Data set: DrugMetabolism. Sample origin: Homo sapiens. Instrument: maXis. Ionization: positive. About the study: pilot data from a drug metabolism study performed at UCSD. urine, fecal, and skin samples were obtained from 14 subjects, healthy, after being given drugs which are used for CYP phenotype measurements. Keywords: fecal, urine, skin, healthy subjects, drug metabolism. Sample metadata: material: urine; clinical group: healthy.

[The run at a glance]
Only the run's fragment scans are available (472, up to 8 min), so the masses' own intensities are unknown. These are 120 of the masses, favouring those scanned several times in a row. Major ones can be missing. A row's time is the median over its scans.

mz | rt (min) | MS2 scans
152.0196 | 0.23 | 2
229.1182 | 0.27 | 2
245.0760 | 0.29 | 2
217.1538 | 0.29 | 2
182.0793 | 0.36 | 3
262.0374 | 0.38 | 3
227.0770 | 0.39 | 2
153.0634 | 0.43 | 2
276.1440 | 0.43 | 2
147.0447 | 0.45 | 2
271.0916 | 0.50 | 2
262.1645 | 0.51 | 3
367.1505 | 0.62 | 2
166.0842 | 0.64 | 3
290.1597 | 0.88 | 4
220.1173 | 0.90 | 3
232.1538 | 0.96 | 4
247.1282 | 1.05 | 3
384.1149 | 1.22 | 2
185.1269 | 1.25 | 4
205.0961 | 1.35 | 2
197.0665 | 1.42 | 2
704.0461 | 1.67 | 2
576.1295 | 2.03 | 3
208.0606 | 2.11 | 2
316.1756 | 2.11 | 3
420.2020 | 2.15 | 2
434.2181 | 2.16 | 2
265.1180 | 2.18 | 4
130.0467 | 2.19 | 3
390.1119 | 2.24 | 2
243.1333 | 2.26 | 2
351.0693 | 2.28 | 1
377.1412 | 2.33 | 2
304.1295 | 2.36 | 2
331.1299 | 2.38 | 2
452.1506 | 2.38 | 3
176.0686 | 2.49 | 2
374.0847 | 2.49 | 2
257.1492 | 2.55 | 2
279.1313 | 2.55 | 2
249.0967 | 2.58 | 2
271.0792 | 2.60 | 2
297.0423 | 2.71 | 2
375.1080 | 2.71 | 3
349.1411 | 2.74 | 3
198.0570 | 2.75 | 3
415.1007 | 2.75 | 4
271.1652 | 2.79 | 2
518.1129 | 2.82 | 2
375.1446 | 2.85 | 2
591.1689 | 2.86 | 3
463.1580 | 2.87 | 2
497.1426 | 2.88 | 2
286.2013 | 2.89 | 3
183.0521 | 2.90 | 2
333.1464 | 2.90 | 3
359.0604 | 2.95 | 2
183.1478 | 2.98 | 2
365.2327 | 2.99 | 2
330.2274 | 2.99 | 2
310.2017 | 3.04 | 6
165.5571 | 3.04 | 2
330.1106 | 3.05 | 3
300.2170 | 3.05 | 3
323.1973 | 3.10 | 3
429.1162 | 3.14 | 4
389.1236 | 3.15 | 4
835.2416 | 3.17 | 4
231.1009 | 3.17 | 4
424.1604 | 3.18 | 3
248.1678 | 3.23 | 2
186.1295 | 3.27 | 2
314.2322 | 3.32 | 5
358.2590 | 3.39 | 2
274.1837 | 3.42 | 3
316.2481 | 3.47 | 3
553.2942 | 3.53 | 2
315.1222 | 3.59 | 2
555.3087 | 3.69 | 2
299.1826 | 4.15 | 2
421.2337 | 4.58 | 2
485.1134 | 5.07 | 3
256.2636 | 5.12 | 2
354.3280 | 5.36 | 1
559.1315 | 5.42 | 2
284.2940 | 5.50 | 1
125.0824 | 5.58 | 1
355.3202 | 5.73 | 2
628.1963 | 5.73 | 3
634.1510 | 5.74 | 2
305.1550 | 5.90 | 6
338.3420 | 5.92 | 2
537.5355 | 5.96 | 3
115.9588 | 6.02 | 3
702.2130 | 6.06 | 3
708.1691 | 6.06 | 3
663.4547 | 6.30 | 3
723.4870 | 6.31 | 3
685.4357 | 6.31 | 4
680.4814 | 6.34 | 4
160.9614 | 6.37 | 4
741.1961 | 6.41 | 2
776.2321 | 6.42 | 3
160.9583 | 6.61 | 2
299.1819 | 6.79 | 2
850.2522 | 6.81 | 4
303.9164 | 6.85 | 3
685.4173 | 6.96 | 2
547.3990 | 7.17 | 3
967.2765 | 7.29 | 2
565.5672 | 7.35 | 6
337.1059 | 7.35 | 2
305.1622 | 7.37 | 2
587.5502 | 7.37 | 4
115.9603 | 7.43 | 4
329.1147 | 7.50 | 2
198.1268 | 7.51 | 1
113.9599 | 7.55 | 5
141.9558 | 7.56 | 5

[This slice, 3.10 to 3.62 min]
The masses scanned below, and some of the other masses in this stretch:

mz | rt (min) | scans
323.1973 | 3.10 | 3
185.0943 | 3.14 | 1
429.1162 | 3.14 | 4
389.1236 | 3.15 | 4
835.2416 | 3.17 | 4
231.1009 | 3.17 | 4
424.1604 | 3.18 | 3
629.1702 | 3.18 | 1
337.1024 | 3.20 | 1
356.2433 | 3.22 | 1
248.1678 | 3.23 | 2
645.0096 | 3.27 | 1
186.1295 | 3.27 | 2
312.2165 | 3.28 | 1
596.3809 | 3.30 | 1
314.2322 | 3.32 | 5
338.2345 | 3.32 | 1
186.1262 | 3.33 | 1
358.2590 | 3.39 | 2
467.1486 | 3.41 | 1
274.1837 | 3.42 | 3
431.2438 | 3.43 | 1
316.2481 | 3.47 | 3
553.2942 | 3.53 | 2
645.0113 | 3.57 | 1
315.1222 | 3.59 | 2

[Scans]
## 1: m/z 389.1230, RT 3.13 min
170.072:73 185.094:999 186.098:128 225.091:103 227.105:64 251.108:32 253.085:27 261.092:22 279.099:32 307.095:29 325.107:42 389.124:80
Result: Tentative composition C20H21O8+.
Peak formulas, by exact mass:
- m/z 389.124 C20H21O8+ (precursor)
- m/z 325.107 C19H17O5+ (CH2O2 + H2O lost)
- m/z 227.105 C15H15O2+
- m/z 225.091 C15H13O2+
- m/z 185.094 C13H13O+

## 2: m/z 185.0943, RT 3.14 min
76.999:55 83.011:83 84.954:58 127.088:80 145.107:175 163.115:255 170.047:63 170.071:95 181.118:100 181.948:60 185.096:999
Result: Ion formula C13H13O+; adduct and structure open. Possibly formed in the source.

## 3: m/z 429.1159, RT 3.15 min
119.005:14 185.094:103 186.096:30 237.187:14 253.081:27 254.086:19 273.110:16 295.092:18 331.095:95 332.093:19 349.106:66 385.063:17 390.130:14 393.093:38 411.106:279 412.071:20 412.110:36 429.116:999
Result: Likely formula C20H22O9 ([M+Na]+, ion C20H22NaO9+). A better scan would help confirm this.
Peak formulas, by exact mass:
- m/z 429.116 C20H22NaO9+ (precursor)
- m/z 411.106 C20H20NaO8+ (H2O lost)
- m/z 349.106 C19H18NaO5+ (CH4O4 lost)
- m/z 253.081 C14H14NaO3+
Structure candidates for C20H22O9 [M+Na]+, most likely first:
- Naproxen Glucuronide, COc1ccc2cc(C(C)C(=O)OC3OC(C(=O)O)C(O)C(O)C3O)ccc2c1, p=0.41
- COc1ccc2cc(C(C)C(=O)OC3C(C(=O)O)OC(O)C(O)C3O)ccc2c1, p=0.03
- none of these, p=0.56

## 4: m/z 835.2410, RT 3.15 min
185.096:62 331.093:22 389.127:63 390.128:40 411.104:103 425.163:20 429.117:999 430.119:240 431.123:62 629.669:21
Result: Comes out with scan 3, and together they fit one molecule, C20H22O9, as [M+Na]+ there and [2M+Na]+ here. The ion is then C40H44NaO18+.
Peak formulas, by exact mass:
- m/z 185.096 C13H13O+

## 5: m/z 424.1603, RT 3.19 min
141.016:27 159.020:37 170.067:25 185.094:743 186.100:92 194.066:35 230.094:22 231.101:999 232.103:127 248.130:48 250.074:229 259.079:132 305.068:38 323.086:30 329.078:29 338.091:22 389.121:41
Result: Comes out with scan 3, and the two masses fit one molecule, C20H22O9, as [M+Na]+ there and [M+NH4]+ here. Tentatively Naproxen Glucuronide, COc1ccc2cc(C(C)C(=O)OC3OC(C(=O)O)C(O)C(O)C3O)ccc2c1 or a related isomer (C20H22O9, [M+NH4]+).
Peak formulas, by exact mass:
- m/z 389.121 C20H21O8+ (H2O + NH3 lost)
- m/z 259.079 C11H15O7+
- m/z 231.101 C14H15O3+
- m/z 185.094 C13H13O+

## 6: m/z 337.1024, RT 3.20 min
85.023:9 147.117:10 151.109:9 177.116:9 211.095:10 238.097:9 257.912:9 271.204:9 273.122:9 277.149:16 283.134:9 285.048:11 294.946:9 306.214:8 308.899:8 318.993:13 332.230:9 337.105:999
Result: Tentative composition C18H18NaO5+. This ion alone may not settle the call.

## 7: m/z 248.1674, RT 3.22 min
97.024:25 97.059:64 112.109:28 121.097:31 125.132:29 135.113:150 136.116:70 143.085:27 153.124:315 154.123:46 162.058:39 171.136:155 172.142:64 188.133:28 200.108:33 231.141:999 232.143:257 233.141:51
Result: Tentative composition C12H26NO2S+. This ion alone may not settle the call.
Peak formulas, by exact mass:
- m/z 231.141 C12H23O2S+ (NH3 lost)
- m/z 171.136 C10H19O2+ (C2H7NS lost)
- m/z 154.123 C9H16NO+

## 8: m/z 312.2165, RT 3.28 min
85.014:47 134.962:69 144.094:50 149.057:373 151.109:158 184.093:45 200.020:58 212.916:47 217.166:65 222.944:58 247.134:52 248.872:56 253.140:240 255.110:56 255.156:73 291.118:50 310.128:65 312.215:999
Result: Tentative composition C17H30NO4+. A better scan would help confirm this.

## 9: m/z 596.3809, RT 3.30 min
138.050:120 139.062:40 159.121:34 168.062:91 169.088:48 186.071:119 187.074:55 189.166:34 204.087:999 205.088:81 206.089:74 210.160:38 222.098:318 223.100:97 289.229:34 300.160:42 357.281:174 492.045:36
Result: Likely formula C32H53NO9 ([M+H]+, ion C32H54NO9+).
Peak formulas, by exact mass:
- m/z 357.281 C24H37O2+
- m/z 300.160 C18H22NO3+
- m/z 222.098 C8H16NO6+
- m/z 204.087 C8H14NO5+
Structure candidates for C32H53NO9 [M+H]+, most likely first:
- CC(=O)NC1C(OC2CC3C4CCC(C(C)CCC(=O)O)C4(C)CCC3C3(C)CCC(O)CC23)OC(CO)C(O)C1O, p=0.17
- CC(=O)NC1C(OC2CCC3(C)C(CCC4C3CC(O)C3(C)C(C(C)CCC(=O)O)CCC43)C2)OC(CO)C(O)C1O, p=0.17
- CC(=O)NC1C(OC2CCC3(C)C(C2)CC(O)C2C3CCC3(C)C(C(C)CCC(=O)O)CCC23)OC(CO)C(O)C1O, p=0.10
- CC(=O)NC1C(OC2CCC3(C)C(C2)C(O)CC2C4CCC(C(C)CCC(=O)O)C4(C)CCC23)OC(CO)C(O)C1O, p=0.08
- CC(=O)NC1C(OC2CC3CC(O)CCC3(C)C3CCC4(C)C(C(C)CCC(=O)O)CCC4C23)OC(CO)C(O)C1O, p=0.07
- none of these, p=0.41

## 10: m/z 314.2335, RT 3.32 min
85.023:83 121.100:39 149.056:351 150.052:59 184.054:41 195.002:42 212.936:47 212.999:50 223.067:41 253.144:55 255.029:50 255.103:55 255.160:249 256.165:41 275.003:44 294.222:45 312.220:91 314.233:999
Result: Ion formula C17H32NO4+; adduct and structure open. A better scan would help confirm this.

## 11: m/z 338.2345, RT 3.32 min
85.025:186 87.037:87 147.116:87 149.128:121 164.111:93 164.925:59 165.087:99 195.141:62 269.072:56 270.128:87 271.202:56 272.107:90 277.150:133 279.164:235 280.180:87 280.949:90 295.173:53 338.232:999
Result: Tentative composition C19H32NO4+. A better scan would help confirm this.

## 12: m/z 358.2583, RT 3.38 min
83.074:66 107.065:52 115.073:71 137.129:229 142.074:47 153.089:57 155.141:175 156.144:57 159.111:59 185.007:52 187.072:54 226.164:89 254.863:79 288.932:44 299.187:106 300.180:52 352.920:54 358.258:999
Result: Tentative composition C19H36NO5+. A better scan would help confirm this.

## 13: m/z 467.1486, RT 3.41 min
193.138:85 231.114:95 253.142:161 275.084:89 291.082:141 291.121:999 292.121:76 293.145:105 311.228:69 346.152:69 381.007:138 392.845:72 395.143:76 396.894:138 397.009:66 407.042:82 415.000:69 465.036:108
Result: Likely formula C20H28O11 ([M+Na]+, ion C20H28NaO11+). A better scan would help confirm this.
Structure candidates for C20H28O11 [M+Na]+, most likely first:
- CC12CCC(C(=O)OC3OC(C(=O)O)C(O)C(O)C3O)C(CCC(=O)O)C1CCC2=O, p=0.13
- none of these, p=0.87

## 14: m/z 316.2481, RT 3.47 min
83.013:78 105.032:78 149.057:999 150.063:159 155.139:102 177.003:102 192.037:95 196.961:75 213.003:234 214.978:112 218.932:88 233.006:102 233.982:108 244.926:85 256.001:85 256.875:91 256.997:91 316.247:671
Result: Ion formula C17H34NO4+; adduct and structure open. A better scan would help confirm this. Much of the strong signal is not assigned to this ion.

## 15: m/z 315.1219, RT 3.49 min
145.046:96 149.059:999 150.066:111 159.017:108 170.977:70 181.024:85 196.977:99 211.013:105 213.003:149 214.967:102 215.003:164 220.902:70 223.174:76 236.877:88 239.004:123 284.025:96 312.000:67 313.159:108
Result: Likely formula C18H18O5 ([M+H]+, ion C18H19O5+). A better scan would help confirm this.
Peak formulas, by exact mass:
- m/z 149.059 C9H9O2+

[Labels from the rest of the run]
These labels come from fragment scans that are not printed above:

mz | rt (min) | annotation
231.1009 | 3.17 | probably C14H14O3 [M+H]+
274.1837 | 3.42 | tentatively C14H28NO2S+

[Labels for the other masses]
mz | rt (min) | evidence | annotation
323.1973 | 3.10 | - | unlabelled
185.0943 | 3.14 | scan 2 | probably C13H13O+
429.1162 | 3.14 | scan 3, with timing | probably [M+Na]+ of the molecule that gives 424.1604 (tentatively Naproxen Glucuronide or an isomer)
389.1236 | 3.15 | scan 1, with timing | probably [M+H-H2O]+ of the molecule that gives 424.1604 (tentatively Naproxen Glucuronide or an isomer)
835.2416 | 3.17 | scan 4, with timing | probably [2M+Na]+ of the molecule that gives 424.1604 (tentatively Naproxen Glucuronide or an isomer)
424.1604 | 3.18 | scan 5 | tentatively Naproxen Glucuronide or an isomer, C20H22O9 [M+NH4]+
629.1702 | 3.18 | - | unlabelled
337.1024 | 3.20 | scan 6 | tentatively C18H18NaO5+
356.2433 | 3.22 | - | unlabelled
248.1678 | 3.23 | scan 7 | tentatively C12H26NO2S+
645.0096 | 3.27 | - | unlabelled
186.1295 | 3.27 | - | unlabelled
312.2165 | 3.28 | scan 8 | tentatively C17H30NO4+
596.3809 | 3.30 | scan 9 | probably C32H53NO9 [M+H]+
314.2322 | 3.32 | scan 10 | probably C17H32NO4+
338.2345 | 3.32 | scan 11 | tentatively C19H32NO4+
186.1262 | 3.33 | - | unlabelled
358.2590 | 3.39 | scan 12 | tentatively C19H36NO5+
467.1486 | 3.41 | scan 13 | probably C20H28O11 [M+Na]+
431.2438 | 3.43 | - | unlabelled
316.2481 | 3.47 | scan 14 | probably C17H34NO4+ (the spectrum may be mixed)
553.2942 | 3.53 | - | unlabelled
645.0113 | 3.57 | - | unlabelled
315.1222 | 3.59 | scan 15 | probably C18H18O5 [M+H]+

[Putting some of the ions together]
- At 3.18 min, 4 masses probably come from one molecule, tentatively Naproxen Glucuronide or an isomer (C20H22O9): 424.1604 [M+NH4]+, 429.1162 [M+Na]+, 389.1236 [M+H-H2O]+ and 835.2416 [2M+Na]+.